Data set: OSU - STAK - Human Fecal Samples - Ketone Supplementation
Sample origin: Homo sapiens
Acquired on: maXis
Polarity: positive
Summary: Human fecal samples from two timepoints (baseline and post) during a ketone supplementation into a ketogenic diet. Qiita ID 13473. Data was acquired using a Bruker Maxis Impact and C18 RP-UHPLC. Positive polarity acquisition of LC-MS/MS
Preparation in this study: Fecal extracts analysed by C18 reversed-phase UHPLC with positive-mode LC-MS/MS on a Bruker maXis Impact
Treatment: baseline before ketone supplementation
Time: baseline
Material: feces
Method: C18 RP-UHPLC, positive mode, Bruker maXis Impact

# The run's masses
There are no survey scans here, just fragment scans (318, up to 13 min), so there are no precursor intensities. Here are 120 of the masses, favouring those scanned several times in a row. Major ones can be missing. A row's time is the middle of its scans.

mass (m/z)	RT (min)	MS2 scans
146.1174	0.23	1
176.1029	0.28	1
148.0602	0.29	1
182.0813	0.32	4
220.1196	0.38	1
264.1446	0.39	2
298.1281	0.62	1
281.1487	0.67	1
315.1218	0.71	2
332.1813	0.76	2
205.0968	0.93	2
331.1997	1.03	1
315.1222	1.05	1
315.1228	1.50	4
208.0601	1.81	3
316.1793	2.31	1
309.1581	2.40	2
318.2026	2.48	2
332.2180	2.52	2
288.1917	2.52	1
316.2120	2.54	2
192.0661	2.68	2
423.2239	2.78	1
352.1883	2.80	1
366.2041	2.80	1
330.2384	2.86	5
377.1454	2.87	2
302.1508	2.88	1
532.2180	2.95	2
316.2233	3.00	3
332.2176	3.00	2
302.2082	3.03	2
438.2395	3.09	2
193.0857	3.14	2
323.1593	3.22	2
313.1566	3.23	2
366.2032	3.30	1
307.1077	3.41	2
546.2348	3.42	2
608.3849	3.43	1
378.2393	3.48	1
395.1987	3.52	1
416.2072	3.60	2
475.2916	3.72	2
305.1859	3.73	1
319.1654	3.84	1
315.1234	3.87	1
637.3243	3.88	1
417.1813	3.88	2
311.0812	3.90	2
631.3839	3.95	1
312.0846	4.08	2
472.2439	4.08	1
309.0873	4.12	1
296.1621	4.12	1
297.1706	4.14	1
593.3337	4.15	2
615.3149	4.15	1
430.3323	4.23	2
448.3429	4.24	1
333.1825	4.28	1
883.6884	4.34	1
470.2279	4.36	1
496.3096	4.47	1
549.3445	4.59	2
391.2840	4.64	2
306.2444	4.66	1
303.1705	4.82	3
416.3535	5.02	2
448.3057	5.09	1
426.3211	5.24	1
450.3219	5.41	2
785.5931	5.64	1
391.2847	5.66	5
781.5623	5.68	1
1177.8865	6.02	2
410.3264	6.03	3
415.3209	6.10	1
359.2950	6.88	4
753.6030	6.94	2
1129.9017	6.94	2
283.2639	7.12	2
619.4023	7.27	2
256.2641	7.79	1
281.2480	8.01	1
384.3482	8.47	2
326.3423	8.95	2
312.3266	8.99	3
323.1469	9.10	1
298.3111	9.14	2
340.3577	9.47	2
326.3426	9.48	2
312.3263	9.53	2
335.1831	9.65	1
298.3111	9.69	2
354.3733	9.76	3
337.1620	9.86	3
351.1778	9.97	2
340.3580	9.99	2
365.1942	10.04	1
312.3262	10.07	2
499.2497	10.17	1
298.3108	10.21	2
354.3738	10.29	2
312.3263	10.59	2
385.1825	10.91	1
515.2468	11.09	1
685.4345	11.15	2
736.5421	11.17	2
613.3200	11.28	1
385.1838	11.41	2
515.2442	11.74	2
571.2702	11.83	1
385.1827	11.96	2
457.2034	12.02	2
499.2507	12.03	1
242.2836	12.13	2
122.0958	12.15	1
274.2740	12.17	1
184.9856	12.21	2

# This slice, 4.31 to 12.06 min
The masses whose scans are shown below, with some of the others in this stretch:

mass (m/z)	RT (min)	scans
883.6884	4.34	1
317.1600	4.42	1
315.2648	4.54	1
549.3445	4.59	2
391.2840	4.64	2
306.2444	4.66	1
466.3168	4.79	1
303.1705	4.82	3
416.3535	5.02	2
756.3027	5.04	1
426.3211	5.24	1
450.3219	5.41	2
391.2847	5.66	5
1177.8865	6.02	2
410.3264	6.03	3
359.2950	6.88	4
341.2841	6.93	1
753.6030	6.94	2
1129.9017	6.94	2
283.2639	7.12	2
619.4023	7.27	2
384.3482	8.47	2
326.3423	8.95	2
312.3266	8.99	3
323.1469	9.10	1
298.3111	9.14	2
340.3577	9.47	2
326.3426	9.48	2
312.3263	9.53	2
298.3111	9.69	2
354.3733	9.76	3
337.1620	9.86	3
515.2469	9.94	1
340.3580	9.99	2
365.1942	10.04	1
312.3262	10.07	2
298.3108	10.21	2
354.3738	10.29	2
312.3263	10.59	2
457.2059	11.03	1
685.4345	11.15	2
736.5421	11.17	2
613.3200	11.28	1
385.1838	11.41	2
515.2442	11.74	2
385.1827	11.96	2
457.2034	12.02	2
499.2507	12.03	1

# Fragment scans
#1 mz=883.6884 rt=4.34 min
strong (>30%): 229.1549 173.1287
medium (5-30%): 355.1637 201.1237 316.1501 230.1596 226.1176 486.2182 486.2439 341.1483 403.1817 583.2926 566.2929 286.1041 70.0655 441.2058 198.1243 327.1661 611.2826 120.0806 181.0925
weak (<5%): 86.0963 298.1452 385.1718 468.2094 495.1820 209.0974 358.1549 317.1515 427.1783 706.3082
Fragments with one fitting formula: 120.0806 C8H10N+, 70.0655 C4H8N+.

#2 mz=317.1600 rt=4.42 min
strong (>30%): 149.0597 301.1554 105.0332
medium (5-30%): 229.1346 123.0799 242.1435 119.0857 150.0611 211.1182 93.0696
Fragments with one fitting formula: 119.0857 C9H11+, 93.0696 C7H9+.

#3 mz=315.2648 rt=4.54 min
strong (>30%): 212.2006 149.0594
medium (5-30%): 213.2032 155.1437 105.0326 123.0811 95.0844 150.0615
Tentatively 2-[3-(decanoylamino)propyl-dimethylazaniumyl]acetate, CCCCCCCCCC(=O)NCCC[N+](C)(C)CC(=O)[O-] (C17H34N2O3, [M+H]+). Confidence 0.50.
Annotated peaks:
  m/z 95.0844 C7H11+
  m/z 105.0326 C7H5O+
  m/z 149.0594 C9H9O2+
  m/z 212.2006 C13H26NO+
Chance of each structure for C17H34N2O3 [M+H]+:
  2-[3-(decanoylamino)propyl-dimethylazaniumyl]acetate, CCCCCCCCCC(=O)NCCC[N+](C)(C)CC(=O)[O-] 50%
  other 50%

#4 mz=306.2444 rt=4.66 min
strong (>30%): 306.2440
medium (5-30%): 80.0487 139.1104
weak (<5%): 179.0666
Ion formula C19H32NO2+; adduct and structure open. This scan alone may not settle the call. Confidence 0.96.
Annotated peaks:
  m/z 80.0487 C5H6N+
  m/z 139.1104 C9H15O+
  m/z 306.2440 precursor

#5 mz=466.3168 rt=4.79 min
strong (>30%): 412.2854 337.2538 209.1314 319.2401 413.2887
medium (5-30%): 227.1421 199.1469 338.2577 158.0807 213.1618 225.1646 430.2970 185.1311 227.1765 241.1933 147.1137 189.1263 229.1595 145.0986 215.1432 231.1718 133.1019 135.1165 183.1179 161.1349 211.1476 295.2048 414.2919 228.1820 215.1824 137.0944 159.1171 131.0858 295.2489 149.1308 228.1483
[M+H]+ of C26H43NO6, probably glycocholic acid, CC(CCC(=O)NCC(=O)O)C1CCC2C3C(O)CC4CC(O)CCC4(C)C3CC(O)C12C. Confidence 0.87.
Annotated peaks:
  m/z 131.0858 C10H11+
  m/z 135.1165 C10H15+
  m/z 158.0807 C7H12NO3+
  m/z 159.1171 C12H15+
  m/z 185.1311 C14H17+
  m/z 189.1263 C13H17O+
  m/z 199.1469 C15H19+
  m/z 209.1314 C16H17+
  m/z 211.1476 C16H19+
  m/z 215.1432 C15H19O+
  m/z 227.1421 C16H19O+
  m/z 241.1933 C18H25+
  m/z 319.2401 C24H31+
  m/z 412.2854 C26H38NO3+ (3 H2O lost)
Chance of each structure for C26H43NO6 [M+H]+:
  glycocholic acid, CC(CCC(=O)NCC(=O)O)C1CCC2C3C(O)CC4CC(O)CCC4(C)C3CC(O)C12C 87%
  other 13%

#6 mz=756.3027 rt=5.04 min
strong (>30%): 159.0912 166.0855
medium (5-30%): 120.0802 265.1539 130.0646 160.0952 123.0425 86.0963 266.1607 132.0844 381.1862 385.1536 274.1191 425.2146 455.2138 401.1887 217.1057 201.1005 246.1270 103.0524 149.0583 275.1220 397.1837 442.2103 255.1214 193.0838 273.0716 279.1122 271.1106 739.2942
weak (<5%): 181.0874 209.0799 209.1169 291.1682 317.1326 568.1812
Fragments with one fitting formula: 159.0912 C10H11N2+, 130.0646 C9H8N+, 120.0802 C8H10N+, 86.0963 C5H12N+.

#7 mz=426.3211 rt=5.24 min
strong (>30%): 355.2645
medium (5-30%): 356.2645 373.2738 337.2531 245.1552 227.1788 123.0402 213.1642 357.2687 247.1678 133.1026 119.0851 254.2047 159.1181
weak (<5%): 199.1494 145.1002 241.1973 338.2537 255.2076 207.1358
Ion formula C24H44NO5+; adduct and structure open. This scan alone may not settle the call.

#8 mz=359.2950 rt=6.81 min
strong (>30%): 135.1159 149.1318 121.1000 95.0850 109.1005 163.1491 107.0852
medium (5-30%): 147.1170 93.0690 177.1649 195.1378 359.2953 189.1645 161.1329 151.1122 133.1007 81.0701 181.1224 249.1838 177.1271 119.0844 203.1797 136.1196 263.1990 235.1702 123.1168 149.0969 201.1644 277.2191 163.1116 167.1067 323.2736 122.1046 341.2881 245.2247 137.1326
[M+H-H2O]+, C24H40O3, CC(CCC(=O)O)C1CCC2C3CCC4CC(O)CCC4(C)C3CCC12C, Lithocholic acid [level 2]. Class: Lipids and lipid-like molecules / Steroids and steroid derivatives.
Annotated peaks:
  m/z 95.0850 C7H11+
  m/z 107.0852 C8H11+
  m/z 109.1005 C8H13+
  m/z 119.0844 C9H11+
  m/z 121.1000 C9H13+
  m/z 123.1168 C9H15+
  m/z 133.1007 C10H13+
  m/z 135.1159 C10H15+
  m/z 147.1170 C11H15+
  m/z 149.1318 C11H17+
  m/z 151.1122 C10H15O+
  m/z 161.1329 C12H17+
  m/z 163.1116 C11H15O+
  m/z 167.1067 C10H15O2+
  m/z 177.1271 C12H17O+
  m/z 181.1224 C11H17O2+
  m/z 195.1378 C12H19O2+
  m/z 201.1644 C15H21+
  m/z 203.1797 C15H23+
  m/z 249.1838 C16H25O2+
  m/z 263.1990 C17H27O2+ (C7H12 lost)
  m/z 323.2736 C24H35+ (2 H2O lost)
  m/z 359.2953 precursor

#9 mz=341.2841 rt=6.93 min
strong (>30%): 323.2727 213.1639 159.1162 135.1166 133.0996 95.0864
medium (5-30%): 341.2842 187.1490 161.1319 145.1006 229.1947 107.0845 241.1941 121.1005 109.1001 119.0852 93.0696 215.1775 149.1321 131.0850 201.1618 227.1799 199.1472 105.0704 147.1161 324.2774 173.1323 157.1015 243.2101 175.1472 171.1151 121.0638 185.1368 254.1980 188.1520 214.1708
Comes out with scan 8, and together they fit one molecule, C24H40O3, as [M+H-H2O]+ there and [M+H-2H2O]+ here. That would make the ion C24H37O+.
Annotated peaks:
  m/z 93.0696 C7H9+
  m/z 105.0704 C8H9+
  m/z 107.0845 C8H11+
  m/z 109.1001 C8H13+
  m/z 119.0852 C9H11+
  m/z 121.0638 C8H9O+
  m/z 121.1005 C9H13+
  m/z 131.0850 C10H11+
  m/z 135.1166 C10H15+
  m/z 145.1006 C11H13+
  m/z 147.1161 C11H15+
  m/z 149.1321 C11H17+
  m/z 157.1015 C12H13+
  m/z 159.1162 C12H15+
  m/z 161.1319 C12H17+
  m/z 173.1323 C13H17+
  m/z 175.1472 C13H19+
  m/z 199.1472 C15H19+
  m/z 213.1639 C16H21+
  m/z 214.1708 C16H22+•
  m/z 227.1799 C17H23+
  m/z 229.1947 C17H25+
  m/z 241.1941 C18H25+
  m/z 243.2101 C18H27+ (C6H10O lost)
  m/z 323.2727 C24H35+ (H2O lost)
  m/z 341.2842 precursor
Chance of each structure:
  CC(CCC=O)C1CCC2C3C(O)CC4CCCCC4(C)C3CC(O)C12C as [M+H-2H2O]+ 6%
  CC(CCC=O)C1CCC2C3CCC4CC(=O)CCC4(C)C3CCC12C as [M+H-H2O]+ 5%
  Lithocholic acid, CC(CCC(=O)O)C1CCC2C3CCC4CC(O)CCC4(C)C3CCC12C as [M+H-2H2O]+ 4%
  CC(CCC=O)C1CCC2C3CC(O)C4CC(O)CCC4(C)C3CCC12C as [M+H-2H2O]+ 3%
  other 82%

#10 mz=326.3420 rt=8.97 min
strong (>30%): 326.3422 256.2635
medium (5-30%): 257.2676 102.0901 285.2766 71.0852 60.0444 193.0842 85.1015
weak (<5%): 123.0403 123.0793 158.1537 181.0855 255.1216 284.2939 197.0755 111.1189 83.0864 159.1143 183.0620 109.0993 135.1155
[M+H]+ of C21H43NO; probably amylamine-C16:0, CCCCCCCCCCCCCCCC(=O)NCCCCC or a near isomer. Confidence 0.85.
Annotated peaks:
  m/z 60.0444 C2H6NO+
  m/z 71.0852 C5H11+
  m/z 85.1015 C6H13+
  m/z 102.0901 C5H12NO+
  m/z 135.1155 C10H15+
  m/z 158.1537 C9H20NO+
  m/z 256.2635 C16H34NO+ (C5H10 lost)
  m/z 284.2939 C18H38NO+ (C3H6 lost)
  m/z 326.3422 precursor
Chance of each structure for C21H43NO [M+H]+:
  amylamine-C16:0, CCCCCCCCCCCCCCCC(=O)NCCCCC 16%
  CCCCCCCCCCCCCCCC(=O)NCC(C)CC (in silico) 7%
  other 77%

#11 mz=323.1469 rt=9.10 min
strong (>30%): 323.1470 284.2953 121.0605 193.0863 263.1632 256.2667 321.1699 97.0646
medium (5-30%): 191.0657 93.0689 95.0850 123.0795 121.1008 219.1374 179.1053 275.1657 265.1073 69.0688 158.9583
Best ion formula, uncertain: C15H24NaO6+. This scan alone may not settle the call.

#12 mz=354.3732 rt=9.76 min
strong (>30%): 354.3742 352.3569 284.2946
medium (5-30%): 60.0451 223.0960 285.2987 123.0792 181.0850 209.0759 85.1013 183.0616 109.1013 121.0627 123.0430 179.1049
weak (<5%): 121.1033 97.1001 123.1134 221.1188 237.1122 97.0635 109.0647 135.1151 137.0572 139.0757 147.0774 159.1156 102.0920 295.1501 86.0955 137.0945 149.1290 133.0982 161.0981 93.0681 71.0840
Best ion formula, uncertain: C23H48NO+.

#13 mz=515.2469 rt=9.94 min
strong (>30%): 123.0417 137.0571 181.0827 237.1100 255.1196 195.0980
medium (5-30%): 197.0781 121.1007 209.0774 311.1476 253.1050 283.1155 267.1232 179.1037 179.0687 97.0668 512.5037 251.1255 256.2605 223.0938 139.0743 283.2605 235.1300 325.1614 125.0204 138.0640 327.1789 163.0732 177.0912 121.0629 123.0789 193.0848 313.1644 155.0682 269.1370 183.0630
Best ion formula, uncertain: C21H35N6O9+. The call may need more than this one scan. Confidence 0.64.
Annotated peaks:
  m/z 121.0629 C6H7N3+•
  m/z 121.1007 C9H13+
  m/z 123.0789 C6H9N3+•
  m/z 139.0743 C8H11O2+
  m/z 155.0682 C6H9N3O2+•
  m/z 177.0912 C11H13O2+
  m/z 179.0687 C8H9N3O2+•
  m/z 179.1037 C7H11N6+
  m/z 181.0827 C6H9N6O+
  m/z 193.0848 C11H13O3+
  m/z 197.0781 C6H9N6O2+
  m/z 223.0938 C8H11N6O2+
  m/z 235.1300 C10H15N6O+
  m/z 251.1255 C10H15N6O2+
  m/z 255.1196 C9H15N6O3+
  m/z 269.1370 C14H21O5+
  m/z 283.2605 C14H31N6+
  m/z 311.1476 C16H23O6+
  m/z 313.1644 C16H25O6+

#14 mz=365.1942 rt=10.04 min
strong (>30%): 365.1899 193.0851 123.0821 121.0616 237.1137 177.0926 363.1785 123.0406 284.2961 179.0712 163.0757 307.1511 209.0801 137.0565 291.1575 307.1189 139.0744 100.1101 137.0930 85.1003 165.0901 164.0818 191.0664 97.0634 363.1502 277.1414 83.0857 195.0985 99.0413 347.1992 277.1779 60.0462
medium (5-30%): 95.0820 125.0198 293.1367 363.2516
Best ion formula, uncertain: C18H30NaO6+. The call may need more than this one scan. Confidence 0.58.
Annotated peaks:
  m/z 83.0857 C6H11+
  m/z 85.1003 C6H13+
  m/z 99.0413 C3H8NaO2+
  m/z 121.0616 C6H10NaO+
  m/z 123.0406 C5H8NaO2+
  m/z 125.0198 C4H6NaO3+
  m/z 137.0565 C6H10NaO2+
  m/z 137.0930 C7H14NaO+
  m/z 139.0744 C8H11O2+
  m/z 163.0757 C10H11O2+
  m/z 164.0818 C10H12O2+•
  m/z 165.0901 C10H13O2+
  m/z 191.0664 C9H12NaO3+
  m/z 193.0851 C11H13O3+
  m/z 195.0985 C9H16NaO3+
  m/z 209.0801 C11H13O4+
  m/z 307.1511 C15H24NaO5+ (C3H6O lost)
  m/z 365.1899 precursor

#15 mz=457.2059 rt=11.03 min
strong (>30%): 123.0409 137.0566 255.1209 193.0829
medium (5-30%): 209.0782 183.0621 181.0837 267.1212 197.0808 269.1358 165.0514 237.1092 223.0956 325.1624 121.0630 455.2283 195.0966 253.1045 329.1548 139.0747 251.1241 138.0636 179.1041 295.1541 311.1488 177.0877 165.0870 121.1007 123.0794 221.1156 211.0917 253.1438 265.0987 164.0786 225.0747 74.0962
C20H34NaO10+; most likely C20H34O10 as [M+Na]+. No structure assigned. Confidence 0.82.
Annotated peaks:
  m/z 121.0630 C6H10NaO+
  m/z 121.1007 C9H13+
  m/z 123.0409 C5H8NaO2+
  m/z 123.0794 C8H11O+
  m/z 137.0566 C6H10NaO2+
  m/z 139.0747 C8H11O2+
  m/z 165.0514 C7H10NaO3+
  m/z 177.0877 C9H14NaO2+
  m/z 179.1041 C9H16NaO2+
  m/z 181.0837 C8H14NaO3+
  m/z 183.0621 C7H12NaO4+
  m/z 193.0829 C9H14NaO3+
  m/z 197.0808 C10H13O4+
  m/z 209.0782 C9H14NaO4+
  m/z 221.1156 C13H17O3+
  m/z 223.0956 C12H15O4+
  m/z 225.0747 C11H13O5+
  m/z 237.1092 C11H18NaO4+
  m/z 251.1241 C12H20NaO4+
  m/z 253.1045 C11H18NaO5+
  m/z 253.1438 C14H21O4+
  m/z 267.1212 C14H19O5+
  m/z 269.1358 C12H22NaO5+
  m/z 295.1541 C16H23O5+
  m/z 311.1488 C16H23O6+
  m/z 325.1624 C15H26NaO6+
  m/z 329.1548 C14H26NaO7+

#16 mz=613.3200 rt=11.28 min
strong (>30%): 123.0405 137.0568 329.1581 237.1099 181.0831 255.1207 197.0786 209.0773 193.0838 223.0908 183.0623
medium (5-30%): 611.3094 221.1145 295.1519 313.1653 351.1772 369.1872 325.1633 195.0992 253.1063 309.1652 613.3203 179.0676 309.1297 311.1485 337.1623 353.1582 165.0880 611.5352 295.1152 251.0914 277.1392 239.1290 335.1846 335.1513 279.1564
Formula candidates: C29H50NaO12+ 0.09.

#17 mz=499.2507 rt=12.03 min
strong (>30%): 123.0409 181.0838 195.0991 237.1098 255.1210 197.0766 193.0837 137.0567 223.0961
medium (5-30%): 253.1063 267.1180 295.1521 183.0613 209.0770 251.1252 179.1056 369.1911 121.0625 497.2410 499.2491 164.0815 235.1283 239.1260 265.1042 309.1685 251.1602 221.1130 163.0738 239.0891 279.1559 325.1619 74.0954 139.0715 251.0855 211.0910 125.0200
Fragments with one fitting formula: 74.0954 C4H12N+.

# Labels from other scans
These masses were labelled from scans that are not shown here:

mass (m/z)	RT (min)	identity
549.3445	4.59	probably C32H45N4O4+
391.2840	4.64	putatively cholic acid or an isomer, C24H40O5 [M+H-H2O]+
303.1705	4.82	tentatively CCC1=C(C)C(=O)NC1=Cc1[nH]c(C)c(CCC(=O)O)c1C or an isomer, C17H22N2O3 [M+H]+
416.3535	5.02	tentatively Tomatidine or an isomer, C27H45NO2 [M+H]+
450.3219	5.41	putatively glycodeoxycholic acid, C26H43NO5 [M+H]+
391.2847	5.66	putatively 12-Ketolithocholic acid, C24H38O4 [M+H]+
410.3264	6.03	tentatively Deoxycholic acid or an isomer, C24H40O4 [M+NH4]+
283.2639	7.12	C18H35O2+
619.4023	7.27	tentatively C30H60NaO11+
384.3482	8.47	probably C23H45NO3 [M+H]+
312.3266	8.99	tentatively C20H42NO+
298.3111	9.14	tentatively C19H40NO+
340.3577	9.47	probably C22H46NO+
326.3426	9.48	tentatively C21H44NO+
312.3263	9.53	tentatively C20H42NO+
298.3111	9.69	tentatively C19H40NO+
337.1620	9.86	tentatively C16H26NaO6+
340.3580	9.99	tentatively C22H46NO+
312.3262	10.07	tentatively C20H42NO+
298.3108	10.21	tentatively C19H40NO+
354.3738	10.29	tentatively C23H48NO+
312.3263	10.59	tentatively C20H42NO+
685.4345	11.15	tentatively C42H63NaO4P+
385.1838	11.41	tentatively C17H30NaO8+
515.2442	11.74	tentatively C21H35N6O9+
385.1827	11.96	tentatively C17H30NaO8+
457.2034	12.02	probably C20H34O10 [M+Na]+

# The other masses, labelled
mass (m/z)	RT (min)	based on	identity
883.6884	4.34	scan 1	not assigned
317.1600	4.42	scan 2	not assigned
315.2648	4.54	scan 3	tentatively 2-[3-(decanoylamino)propyl-dimethylazaniumyl]acetate, C17H34N2O3 [M+H]+, usually a lab contaminant
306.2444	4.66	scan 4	probably C19H32NO2+
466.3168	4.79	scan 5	likely glycocholic acid, C26H43NO6 [M+H]+
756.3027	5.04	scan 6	not assigned
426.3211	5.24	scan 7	probably C24H44NO5+
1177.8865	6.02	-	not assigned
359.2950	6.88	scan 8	putatively Lithocholic acid, C24H40O3 [M+H-H2O]+
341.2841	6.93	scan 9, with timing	probably [M+H-2H2O]+ of the molecule that gives 359.2950 (putatively Lithocholic acid)
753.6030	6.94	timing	probably [2M+H]+ of the molecule that gives 359.2950 (putatively Lithocholic acid)
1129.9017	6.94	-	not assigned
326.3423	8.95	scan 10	likely amylamine-C16:0 or an isomer, C21H43NO [M+H]+, usually a lab contaminant
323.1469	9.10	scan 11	tentatively C15H24NaO6+
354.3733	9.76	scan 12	tentatively C23H48NO+
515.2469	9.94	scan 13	tentatively C21H35N6O9+
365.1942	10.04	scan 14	tentatively C18H30NaO6+
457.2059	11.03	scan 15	probably C20H34O10 [M+Na]+
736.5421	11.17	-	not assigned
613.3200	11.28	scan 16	not assigned
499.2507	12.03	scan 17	not assigned

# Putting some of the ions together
- At 6.88 min, 3 masses probably come from one molecule, putatively Lithocholic acid (C24H40O3): 359.2950 [M+H-H2O]+, 341.2841 [M+H-2H2O]+ and 753.6030 [2M+H]+.